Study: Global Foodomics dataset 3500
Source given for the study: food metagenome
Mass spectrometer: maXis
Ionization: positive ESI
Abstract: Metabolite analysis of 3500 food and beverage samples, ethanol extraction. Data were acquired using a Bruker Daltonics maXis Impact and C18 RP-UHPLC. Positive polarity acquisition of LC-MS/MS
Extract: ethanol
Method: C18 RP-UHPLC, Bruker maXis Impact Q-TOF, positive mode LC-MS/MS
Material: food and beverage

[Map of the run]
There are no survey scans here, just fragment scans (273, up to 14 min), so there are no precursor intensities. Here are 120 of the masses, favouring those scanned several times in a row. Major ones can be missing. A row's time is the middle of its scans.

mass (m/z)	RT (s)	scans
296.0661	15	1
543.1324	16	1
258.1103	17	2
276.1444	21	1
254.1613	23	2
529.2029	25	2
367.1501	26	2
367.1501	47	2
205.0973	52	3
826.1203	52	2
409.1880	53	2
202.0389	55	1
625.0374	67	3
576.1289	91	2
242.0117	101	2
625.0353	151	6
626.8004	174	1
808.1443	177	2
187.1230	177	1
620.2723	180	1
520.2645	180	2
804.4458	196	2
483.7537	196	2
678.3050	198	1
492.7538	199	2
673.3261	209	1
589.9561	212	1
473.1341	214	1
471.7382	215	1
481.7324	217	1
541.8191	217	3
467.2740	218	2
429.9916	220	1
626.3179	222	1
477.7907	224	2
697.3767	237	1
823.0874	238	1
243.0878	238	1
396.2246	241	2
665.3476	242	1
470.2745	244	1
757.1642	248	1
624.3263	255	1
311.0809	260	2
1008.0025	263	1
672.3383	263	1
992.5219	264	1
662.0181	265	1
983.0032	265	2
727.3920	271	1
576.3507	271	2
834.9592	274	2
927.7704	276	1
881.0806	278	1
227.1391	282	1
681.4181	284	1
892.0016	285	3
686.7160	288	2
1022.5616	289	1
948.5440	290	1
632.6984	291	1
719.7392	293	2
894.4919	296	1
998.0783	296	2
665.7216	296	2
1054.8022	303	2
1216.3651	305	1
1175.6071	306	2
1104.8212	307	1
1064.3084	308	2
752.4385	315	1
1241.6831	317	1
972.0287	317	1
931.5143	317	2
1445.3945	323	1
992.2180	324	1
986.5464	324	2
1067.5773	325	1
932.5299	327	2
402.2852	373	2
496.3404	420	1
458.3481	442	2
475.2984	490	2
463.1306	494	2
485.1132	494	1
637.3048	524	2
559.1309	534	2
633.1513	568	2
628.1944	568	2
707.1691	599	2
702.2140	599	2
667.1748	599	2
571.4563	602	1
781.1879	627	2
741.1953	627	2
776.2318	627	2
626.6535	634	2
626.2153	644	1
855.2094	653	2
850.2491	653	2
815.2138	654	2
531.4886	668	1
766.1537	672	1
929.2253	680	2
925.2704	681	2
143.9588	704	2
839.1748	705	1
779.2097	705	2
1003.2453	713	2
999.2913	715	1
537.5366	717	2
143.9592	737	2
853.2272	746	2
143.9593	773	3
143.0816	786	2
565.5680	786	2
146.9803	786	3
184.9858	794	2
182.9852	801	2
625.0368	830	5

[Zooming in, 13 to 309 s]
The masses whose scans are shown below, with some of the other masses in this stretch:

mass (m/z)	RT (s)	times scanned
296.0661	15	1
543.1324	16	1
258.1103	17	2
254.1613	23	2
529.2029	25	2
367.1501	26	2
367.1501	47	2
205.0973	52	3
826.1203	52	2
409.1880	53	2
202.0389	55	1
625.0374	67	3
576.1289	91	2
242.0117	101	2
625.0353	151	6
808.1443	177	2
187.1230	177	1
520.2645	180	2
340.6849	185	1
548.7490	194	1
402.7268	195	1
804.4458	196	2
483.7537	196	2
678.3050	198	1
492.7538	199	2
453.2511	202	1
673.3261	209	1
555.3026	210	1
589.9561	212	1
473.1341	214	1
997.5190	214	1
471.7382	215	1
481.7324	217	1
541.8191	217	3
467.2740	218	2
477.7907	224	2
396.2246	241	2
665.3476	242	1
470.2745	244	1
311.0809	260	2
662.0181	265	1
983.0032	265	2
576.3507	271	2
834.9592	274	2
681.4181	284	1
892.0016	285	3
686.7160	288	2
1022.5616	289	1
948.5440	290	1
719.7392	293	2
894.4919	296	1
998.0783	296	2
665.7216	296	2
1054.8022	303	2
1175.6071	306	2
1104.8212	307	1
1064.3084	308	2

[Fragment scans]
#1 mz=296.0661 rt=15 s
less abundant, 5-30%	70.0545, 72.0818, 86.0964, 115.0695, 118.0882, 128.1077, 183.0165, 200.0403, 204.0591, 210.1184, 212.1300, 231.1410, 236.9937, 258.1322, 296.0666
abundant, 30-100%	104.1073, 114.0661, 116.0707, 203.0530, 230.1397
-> Ion formula probably C8H20KNO6P+.

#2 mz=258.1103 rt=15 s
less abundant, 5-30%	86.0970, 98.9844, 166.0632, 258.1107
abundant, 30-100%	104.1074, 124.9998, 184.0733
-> [M+H]+ of Glycero-3-phosphocholine (C8H20NO6P); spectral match. C[N+](C)(C)CCOP(=O)([O-])OCC(O)CO. Compound class: Glycerophospholipids.
Peak formulas, by exact mass:
- 86.0970 = C5H12N+ (C3H9O6P lost)
- 98.9844 = H4O4P+ (C8H17NO2 lost)
- 104.1074 = C5H14NO+ choline
- 124.9998 = C2H6O4P+ (C6H15NO2 lost)
- 166.0632 = C5H13NO3P+ (piece *P(=O)([O-])OCC[N+](C)(C)C)
- 184.0733 = C5H15NO4P+ phosphocholine head group
- 258.1107 = C8H21NO6P+ precursor

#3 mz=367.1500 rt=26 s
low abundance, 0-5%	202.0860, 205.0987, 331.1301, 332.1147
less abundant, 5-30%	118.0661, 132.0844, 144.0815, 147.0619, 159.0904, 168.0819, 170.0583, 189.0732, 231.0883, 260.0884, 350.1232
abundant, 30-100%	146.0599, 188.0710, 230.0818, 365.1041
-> C17H23N2O7+; most likely C17H22N2O7 as [M+H]+. No structure assigned.
Candidates for C17H22N2O7 [M+H]+, with the chance of each:
- Tryptophan 2-C-mannoside, NC(Cc1c(C2OC(CO)C(O)C(O)C2O)[nH]c2ccccc12)C(=O)O 0.29
- 1-beta-D-Glucopyranosyl-L-tryptophan, NC(Cc1cn(C2OC(CO)C(O)C(O)C2O)c2ccccc12)C(=O)O 0.09
- NC(Cc1c[nH]c2ccccc12)C(=O)OC1C(O)OC(CO)C(O)C1O 0.04
- other 0.58
Peak formulas, by exact mass:
- 144.0815 = C10H10N+
- 146.0599 = C9H8NO+
- 188.0710 = C11H10NO2+ (C6H13NO5 lost)
- 202.0860 = C12H12NO2+ (C5H11NO5 lost)
- 230.0818 = C13H12NO3+ (C4H11NO4 lost)
- 331.1301 = C17H19N2O5+ (2 H2O lost)
- 350.1232 = C17H20NO7+ (NH3 lost)

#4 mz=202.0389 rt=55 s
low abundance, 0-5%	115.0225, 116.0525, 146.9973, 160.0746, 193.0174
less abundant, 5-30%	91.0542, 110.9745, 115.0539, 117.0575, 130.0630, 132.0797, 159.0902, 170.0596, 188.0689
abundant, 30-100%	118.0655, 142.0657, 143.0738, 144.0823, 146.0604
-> Formula: undetermined. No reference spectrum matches.

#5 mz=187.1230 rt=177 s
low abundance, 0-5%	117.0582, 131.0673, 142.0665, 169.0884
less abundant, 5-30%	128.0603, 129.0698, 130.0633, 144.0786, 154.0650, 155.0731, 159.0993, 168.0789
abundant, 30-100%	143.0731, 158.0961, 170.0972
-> [M+H]+ of C12H14N2; best candidate, uncertain: Tetrahydroharman, CC1NCCc2c1[nH]c1ccccc21.
Candidates for C12H14N2 [M+H]+, with the chance of each:
- Tetrahydroharman, CC1NCCc2c1[nH]c1ccccc21 0.63
- 1-methyl-2,3,4,5-tetrahydro-1H-pyrido[4,3-b]indole, CC1NCCc2[nH]c3ccccc3c21 0.06
- other 0.31
Peak formulas, by exact mass:
- 129.0698 = C10H9+ (C2H6N2 lost)
- 143.0731 = C10H9N+•
- 155.0731 = C11H9N+•
- 158.0961 = C11H12N+ (CH3N lost)
- 170.0972 = C12H12N+ (NH3 lost)

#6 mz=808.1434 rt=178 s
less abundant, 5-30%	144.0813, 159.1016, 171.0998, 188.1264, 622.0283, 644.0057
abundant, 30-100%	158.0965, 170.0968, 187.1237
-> By mass alone: 170.0968 C12H12N+, 158.0965 C11H12N+, 144.0813 C10H10N+. Formula: undetermined. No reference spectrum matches.

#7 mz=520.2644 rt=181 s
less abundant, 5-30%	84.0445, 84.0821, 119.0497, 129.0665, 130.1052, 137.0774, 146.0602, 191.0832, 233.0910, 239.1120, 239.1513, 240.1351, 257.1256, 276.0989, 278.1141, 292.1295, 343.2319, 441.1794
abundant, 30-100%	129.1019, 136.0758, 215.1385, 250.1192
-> By mass alone: 136.0758 C8H10NO+, 129.1019 C6H13N2O+, 84.0445 C4H6NO+. Formula: undetermined. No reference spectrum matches.

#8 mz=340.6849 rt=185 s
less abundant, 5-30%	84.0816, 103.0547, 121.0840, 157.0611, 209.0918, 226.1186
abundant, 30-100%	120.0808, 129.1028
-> By mass alone: 129.1028 C6H13N2O+, 120.0808 C8H10N+, 103.0547 C8H7+. Formula: undetermined. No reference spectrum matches.

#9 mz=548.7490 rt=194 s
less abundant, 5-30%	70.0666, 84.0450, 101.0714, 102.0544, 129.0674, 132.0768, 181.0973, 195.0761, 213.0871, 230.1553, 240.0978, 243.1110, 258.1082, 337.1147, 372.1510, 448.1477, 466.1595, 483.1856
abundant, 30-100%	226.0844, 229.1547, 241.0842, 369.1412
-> By mass alone: 102.0544 C4H8NO2+, 101.0714 C4H9N2O+, 84.0450 C4H6NO+. Formula: undetermined. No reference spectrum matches.

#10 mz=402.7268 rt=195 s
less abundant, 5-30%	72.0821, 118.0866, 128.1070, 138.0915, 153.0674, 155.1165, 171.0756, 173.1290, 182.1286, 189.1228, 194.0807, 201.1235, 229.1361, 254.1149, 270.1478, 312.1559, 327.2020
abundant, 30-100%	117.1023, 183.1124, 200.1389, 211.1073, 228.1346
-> By mass alone: 173.1290 C8H17N2O2+, 138.0915 C8H12NO+, 128.1070 C7H14NO+, 118.0866 C5H12NO2+, 117.1023 C5H13N2O+. Formula: undetermined. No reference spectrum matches.

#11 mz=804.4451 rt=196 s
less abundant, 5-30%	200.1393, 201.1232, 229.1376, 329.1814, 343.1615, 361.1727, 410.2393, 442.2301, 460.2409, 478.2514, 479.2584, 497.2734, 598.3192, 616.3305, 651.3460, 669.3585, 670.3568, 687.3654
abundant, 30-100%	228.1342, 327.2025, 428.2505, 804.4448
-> C34H62N9O13+; most likely C34H61N9O13 as [M+H]+. No structure assigned.
Candidates for C34H61N9O13 [M+H]+, with the chance of each:
- CC(NC(=O)C(NC(=O)C(CO)NC(=O)C(NC(=O)C(NC(=O)C(CCC(N)=O)NC(=O)C(N)C(C)C)C(C)C)C(C)O)C(C)O)C(=O)NC(C(=O)O)C(C)C (in silico) 0.13
- other 0.87
Peak formulas, by exact mass:
- 200.1393 = C9H18N3O2+
- 201.1232 = C9H17N2O3+
- 228.1342 = C10H18N3O3+
- 460.2409 = C19H34N5O8+
- 651.3460 = C28H51N4O13+ (C6H11N5 lost)
- 687.3654 = C29H51N8O11+ (C5H11NO2 lost)
- 804.4448 = C34H62N9O13+ precursor

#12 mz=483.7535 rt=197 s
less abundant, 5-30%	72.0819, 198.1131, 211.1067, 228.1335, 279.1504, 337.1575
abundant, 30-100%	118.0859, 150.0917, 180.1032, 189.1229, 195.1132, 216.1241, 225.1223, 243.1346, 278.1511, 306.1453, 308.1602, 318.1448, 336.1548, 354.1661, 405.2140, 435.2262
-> By mass alone: 150.0917 C9H12NO+, 118.0859 C5H12NO2+. Formula: undetermined. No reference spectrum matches.

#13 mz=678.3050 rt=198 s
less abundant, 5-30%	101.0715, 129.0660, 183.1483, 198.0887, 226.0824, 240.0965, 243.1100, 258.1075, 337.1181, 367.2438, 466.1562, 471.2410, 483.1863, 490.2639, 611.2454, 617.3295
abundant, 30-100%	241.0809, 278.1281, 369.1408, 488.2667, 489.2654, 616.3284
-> By mass alone: 129.0660 C5H9N2O2+, 101.0715 C4H9N2O+. Formula: undetermined. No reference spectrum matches.

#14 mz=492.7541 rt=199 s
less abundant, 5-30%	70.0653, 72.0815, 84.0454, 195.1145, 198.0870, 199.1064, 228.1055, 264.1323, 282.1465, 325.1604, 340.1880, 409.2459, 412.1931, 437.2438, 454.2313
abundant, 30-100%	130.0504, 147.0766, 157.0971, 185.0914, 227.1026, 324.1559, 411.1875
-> By mass alone: 157.0971 C7H13N2O2+, 147.0766 C5H11N2O3+, 130.0504 C5H8NO3+, 70.0653 C4H8N+. Formula: undetermined. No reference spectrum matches.

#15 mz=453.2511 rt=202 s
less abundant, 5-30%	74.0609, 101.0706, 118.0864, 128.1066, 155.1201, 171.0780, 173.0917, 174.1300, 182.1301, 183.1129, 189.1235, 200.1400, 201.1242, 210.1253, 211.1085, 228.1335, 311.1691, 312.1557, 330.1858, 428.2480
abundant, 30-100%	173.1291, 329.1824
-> By mass alone: 173.0917 C7H13N2O3+, 128.1066 C7H14NO+, 118.0864 C5H12NO2+, 101.0706 C4H9N2O+. Formula: undetermined. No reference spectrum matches.

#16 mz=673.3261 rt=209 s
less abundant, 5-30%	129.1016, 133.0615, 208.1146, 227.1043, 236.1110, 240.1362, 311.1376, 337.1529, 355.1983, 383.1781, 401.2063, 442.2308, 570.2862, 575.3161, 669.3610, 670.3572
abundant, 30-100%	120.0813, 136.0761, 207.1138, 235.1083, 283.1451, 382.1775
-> By mass alone: 136.0761 C8H10NO+, 120.0813 C8H10N+. Formula: undetermined. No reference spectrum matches.

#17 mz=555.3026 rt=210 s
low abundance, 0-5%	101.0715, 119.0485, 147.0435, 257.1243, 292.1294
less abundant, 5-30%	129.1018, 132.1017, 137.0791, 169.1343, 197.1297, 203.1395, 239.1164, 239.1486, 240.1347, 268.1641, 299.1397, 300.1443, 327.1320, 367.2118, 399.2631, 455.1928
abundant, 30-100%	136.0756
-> By mass alone: 136.0756 C8H10NO+, 132.1017 C6H14NO2+. Formula: undetermined. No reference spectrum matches.

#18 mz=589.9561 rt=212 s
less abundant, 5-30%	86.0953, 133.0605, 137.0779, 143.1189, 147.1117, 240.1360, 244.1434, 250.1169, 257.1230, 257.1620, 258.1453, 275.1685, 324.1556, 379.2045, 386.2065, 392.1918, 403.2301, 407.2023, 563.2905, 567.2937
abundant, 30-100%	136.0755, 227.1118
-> By mass alone: 136.0755 C8H10NO+. Formula: undetermined. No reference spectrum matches.

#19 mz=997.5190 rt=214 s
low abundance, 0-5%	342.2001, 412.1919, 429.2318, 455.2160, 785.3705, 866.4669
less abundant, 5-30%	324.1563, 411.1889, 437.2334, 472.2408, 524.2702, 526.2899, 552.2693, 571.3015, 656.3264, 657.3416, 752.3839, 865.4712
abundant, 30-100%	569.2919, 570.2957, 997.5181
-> Ion formula probably C42H74N10NaO16+. Another ion of the same compound would help confirm this.
Peak formulas, by exact mass:
- 865.4712 = C36H70N6NaO16+ (C6H4N4 lost)
- 866.4669 = C35H69N7NaO16+ (C7H5N3 lost)
- 997.5181 = C42H74N10NaO16+ precursor

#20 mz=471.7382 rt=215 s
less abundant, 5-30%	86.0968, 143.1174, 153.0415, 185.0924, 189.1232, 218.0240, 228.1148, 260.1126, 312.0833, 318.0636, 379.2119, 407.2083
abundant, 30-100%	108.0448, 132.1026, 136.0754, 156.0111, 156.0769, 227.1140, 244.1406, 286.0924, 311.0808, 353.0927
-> By mass alone: 156.0769 C6H10N3O2+, 136.0754 C8H10NO+, 108.0448 C6H6NO+, 86.0968 C5H12N+. Formula: undetermined. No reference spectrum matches.

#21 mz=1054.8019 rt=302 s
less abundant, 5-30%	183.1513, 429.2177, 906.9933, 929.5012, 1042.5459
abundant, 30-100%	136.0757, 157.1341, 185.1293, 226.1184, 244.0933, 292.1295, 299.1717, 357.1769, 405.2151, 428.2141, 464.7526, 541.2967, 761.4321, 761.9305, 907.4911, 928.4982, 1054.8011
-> By mass alone: 157.1341 C8H17N2O+, 136.0757 C8H10NO+. Formula: undetermined. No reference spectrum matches.

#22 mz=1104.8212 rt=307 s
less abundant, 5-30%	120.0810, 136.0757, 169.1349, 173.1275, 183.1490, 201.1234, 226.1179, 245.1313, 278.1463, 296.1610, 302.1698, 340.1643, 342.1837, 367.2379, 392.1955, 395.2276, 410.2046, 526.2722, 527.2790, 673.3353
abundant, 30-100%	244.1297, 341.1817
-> By mass alone: 136.0757 C8H10NO+, 120.0810 C8H10N+. Formula: undetermined. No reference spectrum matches.

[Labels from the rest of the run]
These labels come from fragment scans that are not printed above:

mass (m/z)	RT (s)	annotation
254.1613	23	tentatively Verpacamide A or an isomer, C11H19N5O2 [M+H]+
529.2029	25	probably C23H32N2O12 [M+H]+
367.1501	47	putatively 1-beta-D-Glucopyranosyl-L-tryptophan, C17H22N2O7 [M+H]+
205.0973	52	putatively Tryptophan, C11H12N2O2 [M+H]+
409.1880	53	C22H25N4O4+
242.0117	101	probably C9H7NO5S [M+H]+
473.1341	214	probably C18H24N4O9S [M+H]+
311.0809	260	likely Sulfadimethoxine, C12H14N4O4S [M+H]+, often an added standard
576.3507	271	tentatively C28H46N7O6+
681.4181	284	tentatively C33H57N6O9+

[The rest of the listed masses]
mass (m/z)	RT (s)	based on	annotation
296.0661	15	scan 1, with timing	probably [M+K]+ of the molecule that gives 258.1103 (putatively Glycero-3-phosphocholine)
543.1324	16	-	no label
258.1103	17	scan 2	putatively Glycero-3-phosphocholine, C8H20NO6P [M+H]+
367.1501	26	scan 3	probably C17H22N2O7 [M+H]+
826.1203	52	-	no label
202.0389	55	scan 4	no label
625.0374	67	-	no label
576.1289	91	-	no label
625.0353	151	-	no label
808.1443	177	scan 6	no label
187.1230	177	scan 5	tentatively Tetrahydroharman, C12H14N2 [M+H]+
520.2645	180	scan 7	no label
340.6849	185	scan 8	no label
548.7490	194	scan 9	no label
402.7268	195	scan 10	no label
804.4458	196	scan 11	probably C34H61N9O13 [M+H]+
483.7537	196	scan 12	no label
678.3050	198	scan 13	no label
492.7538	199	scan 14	no label
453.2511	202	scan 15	no label
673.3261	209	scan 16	no label
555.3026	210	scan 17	no label
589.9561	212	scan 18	no label
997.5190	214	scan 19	tentatively C42H74N10NaO16+
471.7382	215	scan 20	no label
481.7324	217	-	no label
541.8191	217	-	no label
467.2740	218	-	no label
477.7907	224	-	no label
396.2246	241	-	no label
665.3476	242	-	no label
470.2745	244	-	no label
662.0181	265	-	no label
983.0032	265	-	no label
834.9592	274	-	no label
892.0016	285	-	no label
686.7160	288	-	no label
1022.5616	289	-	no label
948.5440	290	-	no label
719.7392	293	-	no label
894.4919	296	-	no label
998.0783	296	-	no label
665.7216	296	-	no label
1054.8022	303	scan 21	no label
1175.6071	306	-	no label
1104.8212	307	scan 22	no label
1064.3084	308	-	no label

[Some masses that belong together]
- At 17 s, 2 masses probably come from one molecule, putatively Glycero-3-phosphocholine (C8H20NO6P): 258.1103 [M+H]+ and 296.0661 [M+K]+.